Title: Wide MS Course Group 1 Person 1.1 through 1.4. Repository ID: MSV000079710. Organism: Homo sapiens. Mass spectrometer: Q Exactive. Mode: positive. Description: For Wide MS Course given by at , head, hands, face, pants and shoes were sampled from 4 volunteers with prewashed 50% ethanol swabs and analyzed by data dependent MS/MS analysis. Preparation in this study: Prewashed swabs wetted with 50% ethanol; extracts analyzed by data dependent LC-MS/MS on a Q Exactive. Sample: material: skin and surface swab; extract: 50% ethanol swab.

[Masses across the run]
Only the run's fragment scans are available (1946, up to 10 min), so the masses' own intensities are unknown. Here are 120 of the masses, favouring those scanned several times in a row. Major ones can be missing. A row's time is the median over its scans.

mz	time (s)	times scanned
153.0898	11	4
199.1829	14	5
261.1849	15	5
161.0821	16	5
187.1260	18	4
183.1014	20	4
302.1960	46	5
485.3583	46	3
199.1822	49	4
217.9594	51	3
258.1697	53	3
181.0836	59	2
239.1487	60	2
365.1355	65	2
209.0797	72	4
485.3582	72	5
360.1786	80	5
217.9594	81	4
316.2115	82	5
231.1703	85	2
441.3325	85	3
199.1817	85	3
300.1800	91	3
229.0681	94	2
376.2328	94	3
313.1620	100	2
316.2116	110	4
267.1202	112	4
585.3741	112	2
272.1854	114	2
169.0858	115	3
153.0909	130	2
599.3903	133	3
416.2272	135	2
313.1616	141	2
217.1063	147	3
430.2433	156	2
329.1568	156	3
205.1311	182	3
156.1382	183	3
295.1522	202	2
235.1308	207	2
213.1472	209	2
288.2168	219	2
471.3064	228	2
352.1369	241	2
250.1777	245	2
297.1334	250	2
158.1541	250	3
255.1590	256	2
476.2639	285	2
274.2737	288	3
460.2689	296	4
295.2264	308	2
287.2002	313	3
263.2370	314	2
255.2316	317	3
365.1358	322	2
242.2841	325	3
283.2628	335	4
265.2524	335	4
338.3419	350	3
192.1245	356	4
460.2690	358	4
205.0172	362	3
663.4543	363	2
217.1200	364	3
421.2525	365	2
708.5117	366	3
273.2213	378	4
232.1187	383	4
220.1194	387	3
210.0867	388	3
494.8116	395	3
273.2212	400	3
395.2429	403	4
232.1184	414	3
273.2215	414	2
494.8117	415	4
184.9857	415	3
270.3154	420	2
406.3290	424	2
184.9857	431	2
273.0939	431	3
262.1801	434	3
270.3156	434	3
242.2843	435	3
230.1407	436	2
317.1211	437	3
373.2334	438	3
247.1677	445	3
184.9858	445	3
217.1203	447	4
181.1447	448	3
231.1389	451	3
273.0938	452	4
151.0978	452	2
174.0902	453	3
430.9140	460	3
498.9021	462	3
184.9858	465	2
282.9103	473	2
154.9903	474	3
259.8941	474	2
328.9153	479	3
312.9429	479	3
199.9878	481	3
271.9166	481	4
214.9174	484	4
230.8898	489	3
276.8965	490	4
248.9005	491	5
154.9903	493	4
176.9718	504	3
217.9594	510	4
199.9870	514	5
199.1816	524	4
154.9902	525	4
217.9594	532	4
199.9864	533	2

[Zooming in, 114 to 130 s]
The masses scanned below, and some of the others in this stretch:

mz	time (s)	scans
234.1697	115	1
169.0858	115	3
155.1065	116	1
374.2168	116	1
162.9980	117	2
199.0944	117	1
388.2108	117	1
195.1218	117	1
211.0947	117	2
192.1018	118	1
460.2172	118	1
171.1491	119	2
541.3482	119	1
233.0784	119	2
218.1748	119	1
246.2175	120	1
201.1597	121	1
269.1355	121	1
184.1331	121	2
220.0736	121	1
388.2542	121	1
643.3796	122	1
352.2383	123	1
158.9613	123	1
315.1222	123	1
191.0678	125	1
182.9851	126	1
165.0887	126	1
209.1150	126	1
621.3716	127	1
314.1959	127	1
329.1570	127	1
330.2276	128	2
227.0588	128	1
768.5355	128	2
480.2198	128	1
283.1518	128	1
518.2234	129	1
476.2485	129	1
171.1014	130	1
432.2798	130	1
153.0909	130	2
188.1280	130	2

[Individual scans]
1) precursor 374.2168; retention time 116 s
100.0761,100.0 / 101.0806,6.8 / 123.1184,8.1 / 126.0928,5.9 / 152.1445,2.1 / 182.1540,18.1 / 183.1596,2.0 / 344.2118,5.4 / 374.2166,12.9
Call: By mass alone: 100.0761 C5H10NO+. Ranked ion formulas (unconfirmed): C18H32NO7+ 0.36. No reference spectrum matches.

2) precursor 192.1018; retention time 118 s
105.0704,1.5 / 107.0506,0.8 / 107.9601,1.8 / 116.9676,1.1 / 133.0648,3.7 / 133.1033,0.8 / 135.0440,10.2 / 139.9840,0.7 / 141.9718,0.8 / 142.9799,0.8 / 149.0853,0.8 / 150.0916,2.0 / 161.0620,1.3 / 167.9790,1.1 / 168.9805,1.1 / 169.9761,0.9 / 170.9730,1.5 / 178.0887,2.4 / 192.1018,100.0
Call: The ion is C11H14NO2+. This scan alone may not settle the call.
Peak assignments:
  105.0704 = C8H9+ loss of C3H5NO2
  133.0648 = C9H9O+ loss of C2H5NO
  135.0440 = C8H7O2+ loss of C3H7N
  150.0916 = C9H12NO+ loss of C2H2O
  192.1018 = C11H14NO2+ (precursor)

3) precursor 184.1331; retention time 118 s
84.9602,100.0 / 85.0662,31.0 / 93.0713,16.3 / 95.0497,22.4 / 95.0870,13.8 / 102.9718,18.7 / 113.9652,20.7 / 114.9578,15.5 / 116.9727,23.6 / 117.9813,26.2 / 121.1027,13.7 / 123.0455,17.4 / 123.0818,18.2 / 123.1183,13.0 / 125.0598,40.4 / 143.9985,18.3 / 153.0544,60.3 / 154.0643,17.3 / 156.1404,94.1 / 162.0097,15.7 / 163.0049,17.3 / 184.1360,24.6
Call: The ion is C10H18NO2+. Much of the strong signal is not assigned to this ion.

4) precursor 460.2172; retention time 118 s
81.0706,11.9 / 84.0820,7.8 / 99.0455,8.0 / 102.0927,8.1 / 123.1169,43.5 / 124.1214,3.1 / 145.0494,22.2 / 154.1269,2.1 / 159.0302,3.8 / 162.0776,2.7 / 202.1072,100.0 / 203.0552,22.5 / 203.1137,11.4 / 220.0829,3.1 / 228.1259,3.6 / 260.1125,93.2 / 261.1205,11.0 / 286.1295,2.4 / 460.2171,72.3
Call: Best ion formula, uncertain: C21H34NO10+.
Peak assignments:
  81.0706 = C6H9+
  84.0820 = C5H10N+
  123.1169 = C9H15+
  145.0494 = C6H9O4+
  202.1072 = C9H16NO4+
  203.0552 = C8H11O6+
  260.1125 = C11H18NO6+
  460.2171 = C21H34NO10+ (precursor)
Chance of each structure for C21H33NO10 [M+H]+:
  CC1(C)CC(OC(=O)CCC(=O)O)CC(C)(C)N1CCOC(=O)CCC(=O)OCC(=O)O (in silico): 0.11
  not listed: 0.89

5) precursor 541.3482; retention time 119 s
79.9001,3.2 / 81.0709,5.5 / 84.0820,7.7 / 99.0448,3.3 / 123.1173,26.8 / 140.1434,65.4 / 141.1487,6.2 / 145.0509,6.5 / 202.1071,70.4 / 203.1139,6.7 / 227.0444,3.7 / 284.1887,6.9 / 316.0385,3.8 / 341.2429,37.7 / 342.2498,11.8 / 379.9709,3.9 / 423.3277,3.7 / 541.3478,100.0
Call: Best ion formula, uncertain: C28H49N2O8+.
Peak assignments:
  81.0709 = C6H9+
  84.0820 = C5H10N+
  99.0448 = C5H7O2+
  123.1173 = C9H15+
  140.1434 = C9H18N+
  145.0509 = C6H9O4+
  202.1071 = C9H16NO4+
  541.3478 = C28H49N2O8+ (precursor)

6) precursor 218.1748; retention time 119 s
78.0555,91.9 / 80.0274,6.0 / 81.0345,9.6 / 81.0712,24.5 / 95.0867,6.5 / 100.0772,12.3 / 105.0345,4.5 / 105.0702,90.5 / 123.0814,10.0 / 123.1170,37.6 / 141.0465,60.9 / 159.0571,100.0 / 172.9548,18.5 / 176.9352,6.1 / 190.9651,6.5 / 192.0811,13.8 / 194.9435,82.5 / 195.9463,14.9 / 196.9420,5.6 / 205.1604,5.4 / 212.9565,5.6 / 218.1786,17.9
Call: Likely formula C11H23NO3 ([M+H]+, ion C11H24NO3+). Much of the strong signal is not assigned to this ion.

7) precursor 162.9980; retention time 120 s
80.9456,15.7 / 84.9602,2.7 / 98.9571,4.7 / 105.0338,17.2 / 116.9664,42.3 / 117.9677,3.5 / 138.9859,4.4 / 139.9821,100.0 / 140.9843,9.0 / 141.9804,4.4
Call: Reads as inorganic or metal-containing ion.

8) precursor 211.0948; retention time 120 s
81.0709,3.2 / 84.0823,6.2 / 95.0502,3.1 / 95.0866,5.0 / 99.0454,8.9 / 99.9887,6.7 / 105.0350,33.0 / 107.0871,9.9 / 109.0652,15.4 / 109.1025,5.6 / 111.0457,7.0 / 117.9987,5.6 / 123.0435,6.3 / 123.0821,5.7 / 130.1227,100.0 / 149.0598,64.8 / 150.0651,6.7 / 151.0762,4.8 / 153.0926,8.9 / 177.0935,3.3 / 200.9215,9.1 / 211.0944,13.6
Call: Best ion formula, uncertain: C9H16NaO4+. This spectrum alone may not be enough to confirm it. Much of the strong signal is not assigned to this ion.

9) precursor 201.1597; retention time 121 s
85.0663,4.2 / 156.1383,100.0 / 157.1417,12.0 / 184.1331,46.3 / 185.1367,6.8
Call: Likely formula C10H20N2O2 ([M+H]+, ion C10H21N2O2+).
Peak assignments:
  156.1383 = C9H18NO+ loss of CH3NO
  184.1331 = C10H18NO2+ loss of NH3
Chance of each structure for C10H20N2O2 [M+H]+:
  3-methyl-2-(pentanoylamino)butanamide, CCCCC(=O)NC(C(N)=O)C(C)C: 0.07
  2-(2,2-dimethylpropanoylamino)-3-methylbutanamide, CC(C)C(NC(=O)C(C)(C)C)C(N)=O: 0.07
  3-methyl-2-(3-methylbutanoylamino)butanamide, CC(C)CC(=O)NC(C(N)=O)C(C)C: 0.04
  not listed: 0.82

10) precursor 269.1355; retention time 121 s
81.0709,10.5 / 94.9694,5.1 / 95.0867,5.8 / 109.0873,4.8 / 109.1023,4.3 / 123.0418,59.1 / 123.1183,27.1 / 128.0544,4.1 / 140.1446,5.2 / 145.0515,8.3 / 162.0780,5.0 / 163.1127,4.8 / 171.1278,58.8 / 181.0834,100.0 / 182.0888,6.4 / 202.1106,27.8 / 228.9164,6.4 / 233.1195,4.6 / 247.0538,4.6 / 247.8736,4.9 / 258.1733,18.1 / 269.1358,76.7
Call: Best ion formula, uncertain: C12H22NaO5+. This ion alone may not settle the call.
Peak assignments:
  81.0709 = C6H9+
  95.0867 = C7H11+
  109.1023 = C8H13+
  123.0418 = C5H8NaO2+
  163.1127 = C11H15O+
  181.0834 = C8H14NaO3+ loss of C4H8O2
  269.1358 = C12H22NaO5+ (precursor)

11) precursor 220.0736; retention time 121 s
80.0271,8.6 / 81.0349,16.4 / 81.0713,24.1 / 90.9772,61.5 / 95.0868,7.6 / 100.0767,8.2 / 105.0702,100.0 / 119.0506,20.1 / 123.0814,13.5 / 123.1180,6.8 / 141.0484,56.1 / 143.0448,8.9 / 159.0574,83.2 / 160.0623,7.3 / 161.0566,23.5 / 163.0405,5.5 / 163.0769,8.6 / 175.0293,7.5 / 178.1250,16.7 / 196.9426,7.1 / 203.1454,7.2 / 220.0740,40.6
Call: By mass alone: 123.0814 C8H11O+, 105.0702 C8H9+. No formula scored well. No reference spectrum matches.

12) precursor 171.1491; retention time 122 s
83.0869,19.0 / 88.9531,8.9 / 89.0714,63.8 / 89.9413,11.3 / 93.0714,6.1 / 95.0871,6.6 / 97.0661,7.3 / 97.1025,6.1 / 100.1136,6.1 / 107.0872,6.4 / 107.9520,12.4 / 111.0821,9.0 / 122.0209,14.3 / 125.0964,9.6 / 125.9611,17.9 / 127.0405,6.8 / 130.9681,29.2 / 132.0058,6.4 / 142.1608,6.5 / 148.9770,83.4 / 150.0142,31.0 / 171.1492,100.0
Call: Best ion formula, uncertain: C9H19N2O+. Much of the strong signal is not assigned to this ion.

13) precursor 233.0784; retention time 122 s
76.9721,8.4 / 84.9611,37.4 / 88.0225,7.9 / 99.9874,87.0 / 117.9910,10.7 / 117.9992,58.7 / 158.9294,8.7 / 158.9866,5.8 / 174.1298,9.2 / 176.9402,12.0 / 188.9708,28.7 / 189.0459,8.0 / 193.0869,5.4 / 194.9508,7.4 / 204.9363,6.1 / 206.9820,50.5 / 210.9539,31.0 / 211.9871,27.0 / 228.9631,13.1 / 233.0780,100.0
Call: The ion is C11H14NaO4+. This ion alone may not settle the call. Much of the strong signal is not assigned to this ion.

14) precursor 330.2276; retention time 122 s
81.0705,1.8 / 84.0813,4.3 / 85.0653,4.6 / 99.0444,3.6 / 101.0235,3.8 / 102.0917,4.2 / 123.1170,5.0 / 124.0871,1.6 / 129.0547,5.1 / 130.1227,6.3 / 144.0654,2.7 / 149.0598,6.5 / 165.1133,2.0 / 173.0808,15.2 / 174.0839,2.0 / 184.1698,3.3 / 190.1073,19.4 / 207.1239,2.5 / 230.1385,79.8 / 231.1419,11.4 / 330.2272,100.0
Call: Likely formula C17H31NO5 ([M+H]+, ion C17H32NO5+).
Peak assignments:
  84.0813 = C5H10N+
  85.0653 = C5H9O+
  99.0444 = C5H7O2+
  101.0235 = C4H5O3+
  102.0917 = C5H12NO+
  123.1170 = C9H15+
  129.0547 = C6H9O3+
  130.1227 = C7H16NO+
  149.0598 = C9H9O2+
  173.0808 = C8H13O4+
  184.1698 = C11H22NO+
  190.1073 = C8H16NO4+
  230.1385 = C11H20NO4+
  330.2272 = C17H32NO5+ (precursor)
Chance of each structure for C17H31NO5 [M+H]+:
  CCOC(=O)CCC(=O)OCCN1C(C)(C)CC(O)CC1(C)C (in silico): 0.15
  CCOC(=O)CCC(=O)OC(C)N1C(C)(C)CC(O)CC1(C)C: 0.09
  not listed: 0.76

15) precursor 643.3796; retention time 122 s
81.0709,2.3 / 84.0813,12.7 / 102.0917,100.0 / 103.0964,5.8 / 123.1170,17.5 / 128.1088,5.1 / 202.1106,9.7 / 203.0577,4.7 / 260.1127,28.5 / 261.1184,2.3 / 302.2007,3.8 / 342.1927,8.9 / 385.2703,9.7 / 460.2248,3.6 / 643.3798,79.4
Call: By mass alone: 123.1170 C9H15+, 102.0917 C5H12NO+, 84.0813 C5H10N+. Ranked ion formulas (unconfirmed): C32H55N2O11+ 0.17. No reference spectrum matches.

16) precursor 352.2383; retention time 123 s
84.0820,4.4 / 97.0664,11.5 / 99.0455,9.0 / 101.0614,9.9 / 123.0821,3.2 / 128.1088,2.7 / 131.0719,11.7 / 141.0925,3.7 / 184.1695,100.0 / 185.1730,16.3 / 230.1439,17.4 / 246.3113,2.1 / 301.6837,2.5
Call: Ranked ion formulas (unconfirmed): C22H30N3O+ 0.10. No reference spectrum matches.

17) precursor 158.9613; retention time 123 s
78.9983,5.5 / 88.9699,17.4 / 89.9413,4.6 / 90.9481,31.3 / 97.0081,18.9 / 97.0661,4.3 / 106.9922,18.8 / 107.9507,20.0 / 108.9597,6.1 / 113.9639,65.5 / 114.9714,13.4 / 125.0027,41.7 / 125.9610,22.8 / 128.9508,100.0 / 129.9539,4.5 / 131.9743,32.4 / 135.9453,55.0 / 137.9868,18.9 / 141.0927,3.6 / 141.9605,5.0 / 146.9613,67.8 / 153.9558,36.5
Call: Reads as salt cluster ion.

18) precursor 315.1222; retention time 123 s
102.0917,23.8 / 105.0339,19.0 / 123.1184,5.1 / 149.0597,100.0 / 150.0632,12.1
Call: Best ion formula, uncertain: C18H19O5+. This ion alone may not settle the call.
Peak assignments:
  105.0339 = C7H5O+
  149.0597 = C9H9O2+

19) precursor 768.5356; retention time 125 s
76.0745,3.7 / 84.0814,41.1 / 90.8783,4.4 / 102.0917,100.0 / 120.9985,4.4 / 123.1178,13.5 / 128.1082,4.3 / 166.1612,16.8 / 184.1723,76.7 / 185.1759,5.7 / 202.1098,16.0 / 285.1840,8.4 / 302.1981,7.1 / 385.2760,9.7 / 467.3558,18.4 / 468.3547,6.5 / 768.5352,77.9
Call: By mass alone: 123.1178 C9H15+, 102.0917 C5H12NO+, 84.0814 C5H10N+. Often a marker: 84.0814 (lysine or pipecolate immonium); isomers are possible. No formula scored well. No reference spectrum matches.

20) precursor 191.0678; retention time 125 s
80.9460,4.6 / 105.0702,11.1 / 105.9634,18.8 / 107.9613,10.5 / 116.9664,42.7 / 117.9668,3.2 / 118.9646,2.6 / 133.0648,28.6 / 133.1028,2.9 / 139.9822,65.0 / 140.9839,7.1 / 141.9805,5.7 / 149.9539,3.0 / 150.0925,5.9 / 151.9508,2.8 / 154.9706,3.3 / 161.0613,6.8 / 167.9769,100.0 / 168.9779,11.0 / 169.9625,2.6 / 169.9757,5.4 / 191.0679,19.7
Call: The ion is C9H12NaO3+. This ion alone may not settle the call. Much of the strong signal is not assigned to this ion.

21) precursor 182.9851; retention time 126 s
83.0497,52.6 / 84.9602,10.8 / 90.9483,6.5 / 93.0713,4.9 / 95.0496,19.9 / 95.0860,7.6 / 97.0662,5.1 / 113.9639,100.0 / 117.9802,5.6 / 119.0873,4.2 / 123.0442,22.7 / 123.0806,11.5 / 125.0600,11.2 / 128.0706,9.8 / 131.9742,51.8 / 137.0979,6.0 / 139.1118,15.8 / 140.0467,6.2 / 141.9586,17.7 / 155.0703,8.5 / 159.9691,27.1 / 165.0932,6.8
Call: Probably not a sample metabolite as such: iron adduct ion, FeC5H7N2O2+. This scan alone may not settle the call.

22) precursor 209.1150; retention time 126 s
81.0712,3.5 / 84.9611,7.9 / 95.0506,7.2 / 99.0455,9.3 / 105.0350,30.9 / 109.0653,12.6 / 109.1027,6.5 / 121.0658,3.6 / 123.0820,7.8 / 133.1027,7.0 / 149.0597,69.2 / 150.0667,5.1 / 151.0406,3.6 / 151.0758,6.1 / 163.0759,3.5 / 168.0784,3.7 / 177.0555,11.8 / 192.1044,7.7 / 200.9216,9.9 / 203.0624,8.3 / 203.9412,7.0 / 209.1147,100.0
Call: Best ion formula, uncertain: C10H18NaO3+. This spectrum alone may not be enough to confirm it.

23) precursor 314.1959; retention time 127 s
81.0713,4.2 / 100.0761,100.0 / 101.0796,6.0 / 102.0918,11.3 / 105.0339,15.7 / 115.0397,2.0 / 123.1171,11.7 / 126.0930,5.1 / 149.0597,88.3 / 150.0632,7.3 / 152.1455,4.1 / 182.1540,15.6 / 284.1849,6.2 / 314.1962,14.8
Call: Best ion formula, uncertain: C16H28NO5+.
Peak assignments:
  100.0761 = C5H10NO+
  102.0918 = C5H12NO+
  105.0339 = C7H5O+
  123.1171 = C9H15+
  149.0597 = C9H9O2+
  182.1540 = C11H20NO+
  314.1962 = C16H28NO5+ (precursor)

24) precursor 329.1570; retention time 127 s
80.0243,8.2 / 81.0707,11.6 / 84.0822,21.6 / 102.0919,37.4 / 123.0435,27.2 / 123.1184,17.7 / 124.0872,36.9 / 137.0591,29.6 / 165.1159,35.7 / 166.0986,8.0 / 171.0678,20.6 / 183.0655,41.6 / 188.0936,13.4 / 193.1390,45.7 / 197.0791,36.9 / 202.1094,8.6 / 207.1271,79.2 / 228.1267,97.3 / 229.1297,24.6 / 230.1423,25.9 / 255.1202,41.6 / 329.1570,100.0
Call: By mass alone: 124.0872 C6H10N3+, 102.0919 C5H12NO+, 81.0707 C6H9+, 80.0243 C3H2N3+. No formula scored well. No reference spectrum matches.

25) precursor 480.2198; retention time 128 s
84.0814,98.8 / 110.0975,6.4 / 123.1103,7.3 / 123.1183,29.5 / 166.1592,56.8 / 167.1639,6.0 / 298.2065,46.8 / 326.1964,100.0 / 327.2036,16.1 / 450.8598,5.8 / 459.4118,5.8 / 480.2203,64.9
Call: By mass alone: 166.1592 C11H20N+, 84.0814 C5H10N+. Often a marker: 84.0814 (lysine or pipecolate immonium); isomers are possible. No formula scored well. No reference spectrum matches.

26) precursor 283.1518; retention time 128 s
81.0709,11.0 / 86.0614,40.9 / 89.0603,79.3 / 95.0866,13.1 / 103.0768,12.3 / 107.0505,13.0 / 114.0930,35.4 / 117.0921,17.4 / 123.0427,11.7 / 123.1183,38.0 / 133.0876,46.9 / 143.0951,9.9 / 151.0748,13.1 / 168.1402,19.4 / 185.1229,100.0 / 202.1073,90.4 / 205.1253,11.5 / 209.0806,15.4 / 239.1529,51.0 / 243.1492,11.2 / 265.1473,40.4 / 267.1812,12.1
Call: By mass alone: 89.0603 C4H9O2+. Often a marker: 89.0603 (polyethylene glycol unit); isomers are possible. No formula scored well. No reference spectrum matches.

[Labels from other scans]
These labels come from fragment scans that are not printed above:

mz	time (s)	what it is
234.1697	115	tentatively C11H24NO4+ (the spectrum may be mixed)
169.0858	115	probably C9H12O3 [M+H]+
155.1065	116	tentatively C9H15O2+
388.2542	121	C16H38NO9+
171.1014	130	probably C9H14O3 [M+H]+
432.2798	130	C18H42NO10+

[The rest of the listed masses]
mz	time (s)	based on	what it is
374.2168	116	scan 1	no label
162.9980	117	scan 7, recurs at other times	probably an inorganic or metal-containing ion (perhaps background, or a peak's tail)
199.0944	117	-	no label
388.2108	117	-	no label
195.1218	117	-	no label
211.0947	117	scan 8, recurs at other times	tentatively C9H16NaO4+ (the spectrum may be mixed) (perhaps background, or a peak's tail)
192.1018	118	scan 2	probably C11H14NO2+
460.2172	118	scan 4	tentatively C21H34NO10+
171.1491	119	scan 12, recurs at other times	tentatively C9H19N2O+ (the spectrum may be mixed) (perhaps background, or a peak's tail)
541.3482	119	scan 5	tentatively C28H49N2O8+
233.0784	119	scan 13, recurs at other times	probably C11H14NaO4+ (the spectrum may be mixed) (perhaps background, or a peak's tail)
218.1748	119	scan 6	probably C11H23NO3 [M+H]+ (the spectrum may be mixed)
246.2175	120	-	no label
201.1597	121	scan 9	probably C10H20N2O2 [M+H]+
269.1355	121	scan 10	tentatively C12H22NaO5+
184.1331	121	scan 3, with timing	probably [M+H-NH3]+ of the molecule that gives 201.1597 (C10H20N2O2)
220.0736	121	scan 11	no label
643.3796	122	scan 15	no label
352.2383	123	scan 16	no label
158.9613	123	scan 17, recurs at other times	probably a salt cluster ion (perhaps background, or a peak's tail)
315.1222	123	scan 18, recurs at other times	tentatively C18H19O5+ (perhaps background, or a peak's tail)
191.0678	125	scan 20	probably C9H12NaO3+ (the spectrum may be mixed)
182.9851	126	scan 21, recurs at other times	probably an iron adduct ion (perhaps background, or a peak's tail)
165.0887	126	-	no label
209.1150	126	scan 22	tentatively C10H18NaO3+
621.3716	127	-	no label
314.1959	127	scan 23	tentatively C16H28NO5+
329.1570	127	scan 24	no label
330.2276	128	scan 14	probably C17H31NO5 [M+H]+
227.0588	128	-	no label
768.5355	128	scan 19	no label
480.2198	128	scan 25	no label
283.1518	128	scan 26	no label
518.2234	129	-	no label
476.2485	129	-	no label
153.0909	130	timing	probably [M+H-H2O]+ of the molecule that gives 171.1014 (C9H14O3)
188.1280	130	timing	probably [M+NH4]+ of the molecule that gives 171.1014 (C9H14O3)

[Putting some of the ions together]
- At 121 s, 2 masses probably come from one molecule, C10H20N2O2: 201.1597 [M+H]+ and 184.1331 [M+H-NH3]+.
- At 130 s, 3 masses probably come from one molecule, C9H14O3: 171.1014 [M+H]+, 188.1280 [M+NH4]+ and 153.0909 [M+H-H2O]+.